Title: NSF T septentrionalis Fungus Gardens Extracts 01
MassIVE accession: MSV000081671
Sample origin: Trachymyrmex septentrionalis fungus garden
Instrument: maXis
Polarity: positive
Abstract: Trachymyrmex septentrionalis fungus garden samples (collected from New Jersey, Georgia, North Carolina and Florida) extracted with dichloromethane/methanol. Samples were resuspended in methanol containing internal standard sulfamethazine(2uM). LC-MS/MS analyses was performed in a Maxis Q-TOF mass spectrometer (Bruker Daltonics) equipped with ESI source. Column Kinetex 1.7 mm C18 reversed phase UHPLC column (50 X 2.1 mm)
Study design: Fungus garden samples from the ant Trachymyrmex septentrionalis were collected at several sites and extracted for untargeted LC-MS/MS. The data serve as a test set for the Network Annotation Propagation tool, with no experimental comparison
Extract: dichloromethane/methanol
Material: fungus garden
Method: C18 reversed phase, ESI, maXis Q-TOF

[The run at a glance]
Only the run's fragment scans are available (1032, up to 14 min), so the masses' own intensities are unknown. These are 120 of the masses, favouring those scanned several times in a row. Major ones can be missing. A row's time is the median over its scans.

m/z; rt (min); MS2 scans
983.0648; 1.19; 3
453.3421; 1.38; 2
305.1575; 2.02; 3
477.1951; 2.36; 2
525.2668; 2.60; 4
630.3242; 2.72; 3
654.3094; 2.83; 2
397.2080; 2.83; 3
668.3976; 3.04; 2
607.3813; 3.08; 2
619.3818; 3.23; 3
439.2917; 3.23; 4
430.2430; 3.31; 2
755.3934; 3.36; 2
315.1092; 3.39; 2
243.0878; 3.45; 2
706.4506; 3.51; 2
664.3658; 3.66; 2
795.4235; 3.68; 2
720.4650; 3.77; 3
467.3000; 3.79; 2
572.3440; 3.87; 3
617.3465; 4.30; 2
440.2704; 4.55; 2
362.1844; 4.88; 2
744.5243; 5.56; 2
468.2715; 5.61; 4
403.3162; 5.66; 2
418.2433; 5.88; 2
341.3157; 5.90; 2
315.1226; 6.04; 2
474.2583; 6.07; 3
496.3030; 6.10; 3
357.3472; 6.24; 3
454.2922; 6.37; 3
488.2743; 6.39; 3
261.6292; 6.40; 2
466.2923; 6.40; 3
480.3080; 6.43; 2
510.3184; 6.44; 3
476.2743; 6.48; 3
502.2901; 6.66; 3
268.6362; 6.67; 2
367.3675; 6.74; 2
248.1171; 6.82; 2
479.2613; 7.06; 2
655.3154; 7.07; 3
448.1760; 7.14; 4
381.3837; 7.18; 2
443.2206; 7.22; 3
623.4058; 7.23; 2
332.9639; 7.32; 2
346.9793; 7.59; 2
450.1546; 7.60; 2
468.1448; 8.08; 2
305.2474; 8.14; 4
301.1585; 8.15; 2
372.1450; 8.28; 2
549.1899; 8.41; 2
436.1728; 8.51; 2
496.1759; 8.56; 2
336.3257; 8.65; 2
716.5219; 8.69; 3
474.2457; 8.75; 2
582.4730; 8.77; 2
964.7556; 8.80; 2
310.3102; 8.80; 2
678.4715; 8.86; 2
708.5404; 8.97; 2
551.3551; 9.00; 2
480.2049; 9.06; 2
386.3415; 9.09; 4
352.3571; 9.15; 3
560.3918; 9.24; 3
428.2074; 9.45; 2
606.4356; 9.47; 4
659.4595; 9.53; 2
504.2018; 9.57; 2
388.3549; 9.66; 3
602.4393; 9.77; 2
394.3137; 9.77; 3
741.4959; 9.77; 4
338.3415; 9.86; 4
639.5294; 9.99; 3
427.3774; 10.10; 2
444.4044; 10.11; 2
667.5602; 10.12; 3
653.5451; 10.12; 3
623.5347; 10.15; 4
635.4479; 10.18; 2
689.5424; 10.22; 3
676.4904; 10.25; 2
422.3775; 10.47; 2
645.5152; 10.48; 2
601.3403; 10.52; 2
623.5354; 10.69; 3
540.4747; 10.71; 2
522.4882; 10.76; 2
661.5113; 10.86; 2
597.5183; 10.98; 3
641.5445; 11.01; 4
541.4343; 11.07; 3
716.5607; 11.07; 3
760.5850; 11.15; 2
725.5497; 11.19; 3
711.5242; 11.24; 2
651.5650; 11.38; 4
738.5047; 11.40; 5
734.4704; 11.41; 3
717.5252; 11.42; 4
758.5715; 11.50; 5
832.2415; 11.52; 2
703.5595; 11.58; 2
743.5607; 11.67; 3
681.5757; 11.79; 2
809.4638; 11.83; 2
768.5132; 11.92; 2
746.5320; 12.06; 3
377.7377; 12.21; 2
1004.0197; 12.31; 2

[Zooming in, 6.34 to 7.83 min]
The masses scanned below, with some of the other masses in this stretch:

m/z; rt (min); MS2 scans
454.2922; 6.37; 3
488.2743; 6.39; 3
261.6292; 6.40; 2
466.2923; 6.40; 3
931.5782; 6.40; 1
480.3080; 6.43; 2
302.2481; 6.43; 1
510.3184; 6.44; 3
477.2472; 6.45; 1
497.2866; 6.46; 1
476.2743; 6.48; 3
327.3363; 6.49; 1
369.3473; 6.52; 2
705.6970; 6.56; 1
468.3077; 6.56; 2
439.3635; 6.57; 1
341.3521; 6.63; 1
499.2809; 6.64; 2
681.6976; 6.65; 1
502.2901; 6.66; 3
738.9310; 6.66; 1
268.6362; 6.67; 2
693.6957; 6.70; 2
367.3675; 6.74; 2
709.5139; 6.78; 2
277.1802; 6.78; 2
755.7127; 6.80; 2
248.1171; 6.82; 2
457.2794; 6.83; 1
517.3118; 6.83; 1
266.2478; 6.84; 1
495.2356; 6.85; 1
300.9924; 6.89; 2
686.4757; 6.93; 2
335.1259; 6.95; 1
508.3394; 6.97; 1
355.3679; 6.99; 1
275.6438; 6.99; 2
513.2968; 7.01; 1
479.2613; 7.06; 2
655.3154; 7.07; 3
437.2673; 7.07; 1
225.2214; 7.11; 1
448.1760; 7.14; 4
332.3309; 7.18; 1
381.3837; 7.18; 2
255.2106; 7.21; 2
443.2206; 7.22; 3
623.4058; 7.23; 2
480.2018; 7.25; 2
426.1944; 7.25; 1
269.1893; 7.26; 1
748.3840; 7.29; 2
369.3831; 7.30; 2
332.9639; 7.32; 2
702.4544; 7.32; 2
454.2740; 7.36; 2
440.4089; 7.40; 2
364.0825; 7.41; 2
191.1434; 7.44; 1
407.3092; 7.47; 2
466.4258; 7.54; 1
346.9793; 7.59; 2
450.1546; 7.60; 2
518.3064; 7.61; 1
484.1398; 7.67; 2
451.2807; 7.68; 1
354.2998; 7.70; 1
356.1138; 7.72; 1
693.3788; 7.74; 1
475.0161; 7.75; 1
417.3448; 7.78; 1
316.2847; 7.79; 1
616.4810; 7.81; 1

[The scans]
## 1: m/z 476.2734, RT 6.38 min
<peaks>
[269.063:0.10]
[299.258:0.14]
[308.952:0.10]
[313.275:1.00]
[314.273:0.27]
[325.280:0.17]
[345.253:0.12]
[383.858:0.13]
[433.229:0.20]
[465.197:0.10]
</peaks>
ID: Tentatively the lipid LPE 16:0 (C21H44NO7P, [M+Na]+). A better scan would help confirm this. Estimated probability 0.70.
Fragment ions:
- 299.258 C18H35O3+
- 313.275 C19H37O3+
- 345.253 C17H39NaO3P+

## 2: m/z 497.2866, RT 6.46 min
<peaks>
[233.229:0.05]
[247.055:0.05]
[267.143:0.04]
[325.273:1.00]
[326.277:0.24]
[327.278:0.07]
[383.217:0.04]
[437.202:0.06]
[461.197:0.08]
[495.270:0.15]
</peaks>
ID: Probably LPG 17:1, C23H45O9P, as [M+H]+. Estimated probability 0.75.
Fragment ions:
- 325.273 C20H37O3+

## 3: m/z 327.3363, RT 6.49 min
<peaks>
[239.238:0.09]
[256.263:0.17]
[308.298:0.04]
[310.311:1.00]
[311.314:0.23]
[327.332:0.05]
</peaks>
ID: Likely formula C20H42N2O ([M+H]+, ion C20H43N2O+). A better scan would help confirm this. Estimated probability 0.80.
Fragment ions:
- 239.238 C16H31O+ (loss of C4H12N2)
- 256.263 C16H34NO+ (loss of C4H9N)
- 310.311 C20H40NO+ (loss of NH3)
Structure candidates for C20H42N2O [M+H]+, most likely first:
- N-(2-aminoethyl)octadecanamide, CCCCCCCCCCCCCCCCCC(=O)NCCN (0.12)
- palmitoylputrescine, CCCCCCCCCCCCCCCC(=O)NCCCCN (0.10)
- other (0.78)

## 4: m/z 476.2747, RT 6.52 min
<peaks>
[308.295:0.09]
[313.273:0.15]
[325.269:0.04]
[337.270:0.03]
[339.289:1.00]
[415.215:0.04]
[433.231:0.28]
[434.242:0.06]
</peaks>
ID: Ion formula C21H44NNaO7P+; adduct and structure open. A better scan would help confirm this.

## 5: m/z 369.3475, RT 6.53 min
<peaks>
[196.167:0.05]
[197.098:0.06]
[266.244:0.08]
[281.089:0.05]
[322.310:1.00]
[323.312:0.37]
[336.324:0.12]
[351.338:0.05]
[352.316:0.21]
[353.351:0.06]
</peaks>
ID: Likely formula C22H44N2O2 ([M+H]+, ion C22H45N2O2+). Estimated probability 0.70.
Fragment ions:
- 322.310 C21H40NO+ (loss of CH5NO)
- 351.338 C22H43N2O+ (loss of H2O)

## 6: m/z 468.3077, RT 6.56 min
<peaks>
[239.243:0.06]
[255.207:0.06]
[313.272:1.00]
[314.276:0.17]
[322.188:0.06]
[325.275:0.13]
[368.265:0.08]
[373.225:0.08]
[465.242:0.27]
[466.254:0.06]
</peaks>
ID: Best ion formula, uncertain: C22H47NO7P+. A better scan would help confirm this.

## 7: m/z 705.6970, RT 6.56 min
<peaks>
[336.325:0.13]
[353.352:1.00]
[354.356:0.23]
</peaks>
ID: Tentatively the lipid FA 18:1 amide of putrescine (C22H44N2O, [2M+H]+). This ion alone may not settle the call. Estimated probability 0.63.
Fragment ions:
- 336.325 C22H42NO+
- 353.352 C22H45N2O+

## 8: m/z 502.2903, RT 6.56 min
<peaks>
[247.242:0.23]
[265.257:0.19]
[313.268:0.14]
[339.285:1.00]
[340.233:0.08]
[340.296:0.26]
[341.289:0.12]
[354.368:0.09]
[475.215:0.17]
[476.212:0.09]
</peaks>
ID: Probably LPE 18:1, C23H46NO7P, as [M+Na]+. Estimated probability 0.75.
Fragment ions:
- 247.242 C18H31+
- 339.285 C19H40NaO3+

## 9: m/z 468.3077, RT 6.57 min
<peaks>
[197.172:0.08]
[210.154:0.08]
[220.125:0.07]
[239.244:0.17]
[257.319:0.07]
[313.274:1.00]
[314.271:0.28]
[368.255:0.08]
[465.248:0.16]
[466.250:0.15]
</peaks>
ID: Best ion formula, uncertain: C22H47NO7P+. Estimated probability 0.87. Likely class: Glycerophospholipids. A better scan would help confirm this.
Fragment ions:
- 313.274 C19H37O3+
- 368.255 C17H39NO5P+

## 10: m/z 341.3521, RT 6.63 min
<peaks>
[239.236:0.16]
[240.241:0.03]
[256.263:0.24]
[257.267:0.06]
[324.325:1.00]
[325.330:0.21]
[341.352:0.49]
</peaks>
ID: Ion formula C21H45N2O+; adduct and structure open. Estimated probability 1.00. Likely class: Fatty Acyls.
Fragment ions:
- 239.236 C16H31O+
- 256.263 C16H34NO+ (loss of C5H11N)
- 324.325 C21H42NO+ (loss of NH3)
- 341.352 C21H45N2O+ (precursor)

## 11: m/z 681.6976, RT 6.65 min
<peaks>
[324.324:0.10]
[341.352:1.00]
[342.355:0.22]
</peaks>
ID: Likely formula C21H44N2O ([2M+H]+, ion C42H89N4O2+). This ion alone may not settle the call. Estimated probability 0.89.
Fragment ions:
- 341.352 C21H45N2O+

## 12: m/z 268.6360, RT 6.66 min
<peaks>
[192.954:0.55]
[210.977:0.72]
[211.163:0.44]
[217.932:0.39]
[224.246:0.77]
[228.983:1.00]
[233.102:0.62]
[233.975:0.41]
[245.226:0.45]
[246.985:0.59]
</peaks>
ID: Reads as inorganic or metal-containing ion. Estimated probability 0.65.

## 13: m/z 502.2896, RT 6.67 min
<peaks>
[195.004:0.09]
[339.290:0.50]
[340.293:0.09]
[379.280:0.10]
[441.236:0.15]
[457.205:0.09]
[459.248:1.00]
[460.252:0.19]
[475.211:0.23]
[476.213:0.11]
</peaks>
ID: Likely formula C23H46NO7P ([M+Na]+, ion C23H46NNaO7P+). Estimated probability 0.97.
Fragment ions:
- 195.004 C3H9NaO6P+
- 339.290 C21H39O3+
- 379.280 C21H40NaO4+
- 441.236 C21H39NaO6P+ (loss of C2H7NO)
- 459.248 C21H41NaO7P+ (loss of C2H5N)

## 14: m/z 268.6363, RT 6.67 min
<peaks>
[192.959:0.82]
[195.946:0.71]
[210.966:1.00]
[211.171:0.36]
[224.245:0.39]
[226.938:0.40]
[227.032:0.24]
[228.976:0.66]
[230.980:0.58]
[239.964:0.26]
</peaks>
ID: Reads as inorganic or metal-containing ion. Estimated probability 0.65.

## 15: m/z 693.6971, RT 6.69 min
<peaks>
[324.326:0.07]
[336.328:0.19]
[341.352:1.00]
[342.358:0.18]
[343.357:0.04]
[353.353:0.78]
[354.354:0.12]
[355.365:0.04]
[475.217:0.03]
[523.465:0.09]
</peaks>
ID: Tentative formulas, best first: C43H89N4O2+, score 0.09.

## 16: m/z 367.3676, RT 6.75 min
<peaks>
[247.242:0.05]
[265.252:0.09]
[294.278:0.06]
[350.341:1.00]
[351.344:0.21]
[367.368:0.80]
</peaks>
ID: Likely formula C23H46N2O ([M+H]+, ion C23H47N2O+). Estimated probability 0.98.
Fragment ions:
- 265.252 C18H33O+
- 294.278 C19H36NO+ (loss of C4H11N)
- 350.341 C23H44NO+ (loss of NH3)
- 367.368 C23H47N2O+ (precursor)

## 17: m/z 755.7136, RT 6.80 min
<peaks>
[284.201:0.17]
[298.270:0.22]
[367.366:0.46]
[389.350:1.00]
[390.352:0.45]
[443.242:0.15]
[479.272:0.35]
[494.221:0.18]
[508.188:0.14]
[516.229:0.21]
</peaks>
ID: Appears at about the same time as scan 16, and together they fit one molecule, C23H46N2O, as [M+H]+ there and [2M+Na]+ here. So this ion is probably C46H92N4NaO2+.

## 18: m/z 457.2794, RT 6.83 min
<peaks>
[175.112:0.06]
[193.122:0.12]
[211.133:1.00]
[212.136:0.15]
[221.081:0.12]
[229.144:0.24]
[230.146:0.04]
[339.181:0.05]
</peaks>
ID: Ion formula C24H41O8+; adduct and structure open. Estimated probability 0.97.
Fragment ions:
- 175.112 C12H15O+
- 193.122 C12H17O2+
- 211.133 C12H19O3+
- 221.081 C12H13O4+
- 229.144 C12H21O4+
- 339.181 C18H27O6+

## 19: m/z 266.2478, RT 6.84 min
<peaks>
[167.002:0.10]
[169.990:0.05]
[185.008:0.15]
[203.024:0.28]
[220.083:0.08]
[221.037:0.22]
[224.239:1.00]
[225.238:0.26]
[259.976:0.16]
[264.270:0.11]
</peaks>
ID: Best ion formula, uncertain: C17H32NO+. Some main peaks are unassigned, so the spectrum may be mixed.

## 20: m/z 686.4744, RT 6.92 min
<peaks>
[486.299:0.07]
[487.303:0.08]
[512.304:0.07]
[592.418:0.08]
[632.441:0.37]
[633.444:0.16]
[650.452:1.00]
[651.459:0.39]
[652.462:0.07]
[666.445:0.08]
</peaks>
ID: Tentative formulas, best first: C39H64N3O7+, score 0.16. Losses from the precursor: 2 H2O to 650.452, 3 H2O to 632.441.

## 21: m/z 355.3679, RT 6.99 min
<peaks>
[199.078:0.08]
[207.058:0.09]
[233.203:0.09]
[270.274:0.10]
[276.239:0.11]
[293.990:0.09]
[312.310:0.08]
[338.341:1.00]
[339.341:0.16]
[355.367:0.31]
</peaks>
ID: Likely formula C22H46N2O ([M+H]+, ion C22H47N2O+). Estimated probability 0.79.
Fragment ions:
- 338.341 C22H44NO+ (loss of NH3)
- 355.367 C22H47N2O+ (precursor)

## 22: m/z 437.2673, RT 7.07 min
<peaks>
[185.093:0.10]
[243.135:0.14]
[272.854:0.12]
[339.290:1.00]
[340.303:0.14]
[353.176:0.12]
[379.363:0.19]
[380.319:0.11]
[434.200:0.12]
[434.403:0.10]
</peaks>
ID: Best ion formula, uncertain: C21H42O7P+. A better scan would help confirm this. Estimated probability 0.74.
Fragment ions:
- 185.093 C6H18O4P+
- 243.135 C9H24O5P+
- 339.290 C21H39O3+ (loss of H3PO4)

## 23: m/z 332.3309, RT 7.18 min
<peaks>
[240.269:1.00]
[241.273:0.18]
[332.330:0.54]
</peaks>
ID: [M]+ of C23H42N: Benzyl-dimethyl-tetradecylammonium, CCCCCCCCCCCCCC[N+](C)(C)Cc1ccccc1, or an isomer much like it. Estimated probability 0.93.
Fragment ions:
- 240.269 C16H34N+ (loss of C7H8)
- 332.330 C23H42N+ (precursor)

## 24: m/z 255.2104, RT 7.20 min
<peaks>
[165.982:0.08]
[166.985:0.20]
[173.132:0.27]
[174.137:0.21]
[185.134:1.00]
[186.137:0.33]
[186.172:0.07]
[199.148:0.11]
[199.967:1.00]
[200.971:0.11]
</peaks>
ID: Best ion formula, uncertain: C19H27+. Possibly formed in the source. Some main peaks are unassigned, so the spectrum may be mixed.

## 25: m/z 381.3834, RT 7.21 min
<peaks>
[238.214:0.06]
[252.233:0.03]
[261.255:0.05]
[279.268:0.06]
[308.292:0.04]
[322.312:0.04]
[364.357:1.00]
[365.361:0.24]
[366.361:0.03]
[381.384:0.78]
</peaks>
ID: Likely formula C24H48N2O ([M+H]+, ion C24H49N2O+). Estimated probability 0.94.
Fragment ions:
- 279.268 C19H35O+
- 364.357 C24H46NO+ (loss of NH3)
- 381.384 C24H49N2O+ (precursor)

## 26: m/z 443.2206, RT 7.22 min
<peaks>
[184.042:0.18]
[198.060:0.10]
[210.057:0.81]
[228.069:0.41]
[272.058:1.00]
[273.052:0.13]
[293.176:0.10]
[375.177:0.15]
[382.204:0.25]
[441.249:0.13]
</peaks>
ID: Best ion formula, uncertain: C21H35N2O6S+. Estimated probability 0.60.
Fragment ions:
- 184.042 C8H10NO2S+
- 210.057 C10H12NO2S+
- 228.069 C10H14NO3S+
- 272.058 C11H14NO5S+
- 293.176 C14H29O4S+
- 382.204 C20H32NO4S+ (loss of CH3NO2)

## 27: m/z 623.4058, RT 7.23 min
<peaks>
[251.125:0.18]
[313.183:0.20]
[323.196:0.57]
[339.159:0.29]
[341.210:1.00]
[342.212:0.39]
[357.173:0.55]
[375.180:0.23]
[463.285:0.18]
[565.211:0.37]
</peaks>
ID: Ion formula C40H56NaO4+; adduct and structure open. A better scan would help confirm this.

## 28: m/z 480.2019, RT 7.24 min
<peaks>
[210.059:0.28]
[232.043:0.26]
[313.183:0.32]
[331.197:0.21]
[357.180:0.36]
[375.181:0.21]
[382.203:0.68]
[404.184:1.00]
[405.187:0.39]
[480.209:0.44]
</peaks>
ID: Tentative formulas, best first: C22H35NNaO7S+, score 0.11.

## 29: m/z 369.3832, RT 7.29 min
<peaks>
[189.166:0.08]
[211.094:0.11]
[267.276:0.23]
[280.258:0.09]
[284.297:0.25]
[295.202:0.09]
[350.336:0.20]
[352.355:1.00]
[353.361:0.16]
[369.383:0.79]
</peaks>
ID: Likely formula C23H48N2O ([M+H]+, ion C23H49N2O+).

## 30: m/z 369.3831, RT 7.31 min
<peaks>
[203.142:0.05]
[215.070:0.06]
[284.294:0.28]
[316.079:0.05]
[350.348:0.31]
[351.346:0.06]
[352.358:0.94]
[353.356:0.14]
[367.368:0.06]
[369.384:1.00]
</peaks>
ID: Likely formula C23H48N2O ([M+H]+, ion C23H49N2O+). Estimated probability 0.89.
Fragment ions:
- 284.294 C18H38NO+ (loss of C5H11N)
- 352.358 C23H46NO+ (loss of NH3)
- 369.384 C23H49N2O+ (precursor)

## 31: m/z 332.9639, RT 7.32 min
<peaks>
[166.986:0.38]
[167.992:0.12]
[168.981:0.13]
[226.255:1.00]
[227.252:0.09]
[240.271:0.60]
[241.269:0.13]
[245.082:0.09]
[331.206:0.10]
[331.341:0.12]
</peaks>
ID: Reads as inorganic or metal-containing ion. A better scan would help confirm this. Estimated probability 0.77.

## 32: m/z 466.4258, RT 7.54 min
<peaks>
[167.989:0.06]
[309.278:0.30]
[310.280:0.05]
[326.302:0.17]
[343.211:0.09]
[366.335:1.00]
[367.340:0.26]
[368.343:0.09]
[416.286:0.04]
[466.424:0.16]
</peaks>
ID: Likely formula C29H55NO3 ([M+H]+, ion C29H56NO3+). A better scan would help confirm this. Estimated probability 0.76.
Fragment ions:
- 309.278 C20H37O2+
- 366.335 C23H44NO2+
- 466.424 C29H56NO3+ (precursor)
Structure candidates for C29H55NO3 [M+H]+, most likely first:
- CCCCCCCCC=CCCCCCCCC(=O)OCCN1C(C)(C)CC(O)CC1(C)C (in silico) (0.16)
- other (0.84)

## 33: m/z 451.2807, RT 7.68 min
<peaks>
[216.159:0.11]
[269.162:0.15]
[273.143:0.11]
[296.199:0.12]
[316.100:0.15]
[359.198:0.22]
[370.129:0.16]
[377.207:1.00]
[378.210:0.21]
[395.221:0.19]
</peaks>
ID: Best ion formula, uncertain: C27H40NaO4+. This ion alone may not settle the call.

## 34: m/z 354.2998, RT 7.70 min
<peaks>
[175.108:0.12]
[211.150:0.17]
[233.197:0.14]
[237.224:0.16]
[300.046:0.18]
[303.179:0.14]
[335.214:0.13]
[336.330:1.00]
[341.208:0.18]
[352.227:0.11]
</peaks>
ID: Best ion formula, uncertain: C21H40NO3+. Some main peaks are unassigned, so the spectrum may be mixed.

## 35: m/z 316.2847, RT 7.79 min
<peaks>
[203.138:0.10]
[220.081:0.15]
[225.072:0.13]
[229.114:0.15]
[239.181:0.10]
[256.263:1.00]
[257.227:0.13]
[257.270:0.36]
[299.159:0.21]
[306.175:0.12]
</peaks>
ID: Ion formula C18H38NO3+; adduct and structure open. Estimated probability 0.96.
Fragment ions:
- 256.263 C16H34NO+ (loss of C2H4O2)
Structure candidates for C18H34O3 [M+NH4]+, most likely first:
- FA 18:1+1O, CCCCCCCCC1OC1CCCCCCCC(=O)O (0.11)
- 3-oxooctadecanoic acid, CCCCCCCCCCCCCCCC(=O)CC(=O)O (0.03)
- other (0.86)

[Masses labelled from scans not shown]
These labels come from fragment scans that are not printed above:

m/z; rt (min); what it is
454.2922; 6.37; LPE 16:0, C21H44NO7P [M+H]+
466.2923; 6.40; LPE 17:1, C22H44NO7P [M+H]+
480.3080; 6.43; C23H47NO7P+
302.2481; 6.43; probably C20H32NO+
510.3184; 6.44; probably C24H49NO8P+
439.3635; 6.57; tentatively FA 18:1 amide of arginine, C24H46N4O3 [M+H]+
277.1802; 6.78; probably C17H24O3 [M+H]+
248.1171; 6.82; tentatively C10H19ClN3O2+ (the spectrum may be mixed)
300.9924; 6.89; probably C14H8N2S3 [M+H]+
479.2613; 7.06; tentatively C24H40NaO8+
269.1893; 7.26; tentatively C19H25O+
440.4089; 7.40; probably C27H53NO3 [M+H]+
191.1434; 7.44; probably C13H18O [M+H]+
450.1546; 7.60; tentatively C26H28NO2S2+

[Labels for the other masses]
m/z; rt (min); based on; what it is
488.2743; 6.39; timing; probably [M+Na]+ of the molecule that gives 466.2923 (LPE 17:1)
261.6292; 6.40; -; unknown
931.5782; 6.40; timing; probably [2M+H]+ of the molecule that gives 466.2923 (LPE 17:1)
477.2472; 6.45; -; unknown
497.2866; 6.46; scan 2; likely LPG 17:1, C23H45O9P [M+H]+
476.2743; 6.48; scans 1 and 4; tentatively LPE 16:0, C21H44NO7P [M+Na]+
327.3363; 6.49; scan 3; probably C20H42N2O [M+H]+
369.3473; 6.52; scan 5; probably C22H44N2O2 [M+H]+
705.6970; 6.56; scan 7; tentatively FA 18:1 amide of putrescine, C22H44N2O [2M+H]+
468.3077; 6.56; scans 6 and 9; tentatively C22H47NO7P+
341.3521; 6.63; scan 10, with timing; probably [M+H]+ of the molecule that gives 681.6976 (C21H44N2O)
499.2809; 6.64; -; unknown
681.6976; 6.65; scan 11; probably C21H44N2O [2M+H]+
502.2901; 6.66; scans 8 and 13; likely LPE 18:1, C23H46NO7P [M+Na]+
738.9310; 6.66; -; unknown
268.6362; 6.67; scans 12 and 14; probably an inorganic or metal-containing ion
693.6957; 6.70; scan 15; unknown
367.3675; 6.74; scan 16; probably C23H46N2O [M+H]+
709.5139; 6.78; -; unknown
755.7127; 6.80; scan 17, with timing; probably [2M+Na]+ of the molecule that gives 367.3675 (C23H46N2O)
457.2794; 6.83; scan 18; C24H41O8+
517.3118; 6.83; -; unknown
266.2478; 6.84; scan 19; tentatively C17H32NO+ (the spectrum may be mixed)
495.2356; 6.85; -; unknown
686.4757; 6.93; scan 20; unknown
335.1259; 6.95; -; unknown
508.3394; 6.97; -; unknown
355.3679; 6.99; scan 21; probably C22H46N2O [M+H]+
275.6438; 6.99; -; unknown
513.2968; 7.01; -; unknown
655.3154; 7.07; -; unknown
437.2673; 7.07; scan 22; tentatively C21H42O7P+
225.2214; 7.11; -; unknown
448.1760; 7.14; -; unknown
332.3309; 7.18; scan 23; Benzyl-dimethyl-tetradecylammonium or an isomer, C23H42N [M]+, usually a lab contaminant
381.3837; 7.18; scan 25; probably C24H48N2O [M+H]+
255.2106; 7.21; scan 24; tentatively C19H27+ (the spectrum may be mixed)
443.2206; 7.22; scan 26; tentatively C21H35N2O6S+
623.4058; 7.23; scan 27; probably C40H56NaO4+
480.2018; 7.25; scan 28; unknown
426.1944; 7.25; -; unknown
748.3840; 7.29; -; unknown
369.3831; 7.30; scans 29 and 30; probably C23H48N2O [M+H]+
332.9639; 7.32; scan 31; probably an inorganic or metal-containing ion
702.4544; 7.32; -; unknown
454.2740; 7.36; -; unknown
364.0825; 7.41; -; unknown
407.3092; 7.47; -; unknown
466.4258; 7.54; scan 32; probably C29H55NO3 [M+H]+
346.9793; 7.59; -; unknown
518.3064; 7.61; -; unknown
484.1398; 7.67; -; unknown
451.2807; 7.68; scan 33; tentatively C27H40NaO4+
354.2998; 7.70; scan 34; tentatively C21H40NO3+ (the spectrum may be mixed)
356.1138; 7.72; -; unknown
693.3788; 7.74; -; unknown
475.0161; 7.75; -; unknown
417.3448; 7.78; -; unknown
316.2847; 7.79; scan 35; C18H38NO3+
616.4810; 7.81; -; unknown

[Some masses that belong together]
- At 6.40 min, 3 masses probably come from one molecule, LPE 17:1 (C22H44NO7P): 466.2923 [M+H]+, 488.2743 [M+Na]+ and 931.5782 [2M+H]+.
- At 6.65 min, 2 masses probably come from one molecule, C21H44N2O: 681.6976 [2M+H]+ and 341.3521 [M+H]+.
- At 6.74 min, 2 masses probably come from one molecule, C23H46N2O: 367.3675 [M+H]+ and 755.7127 [2M+Na]+.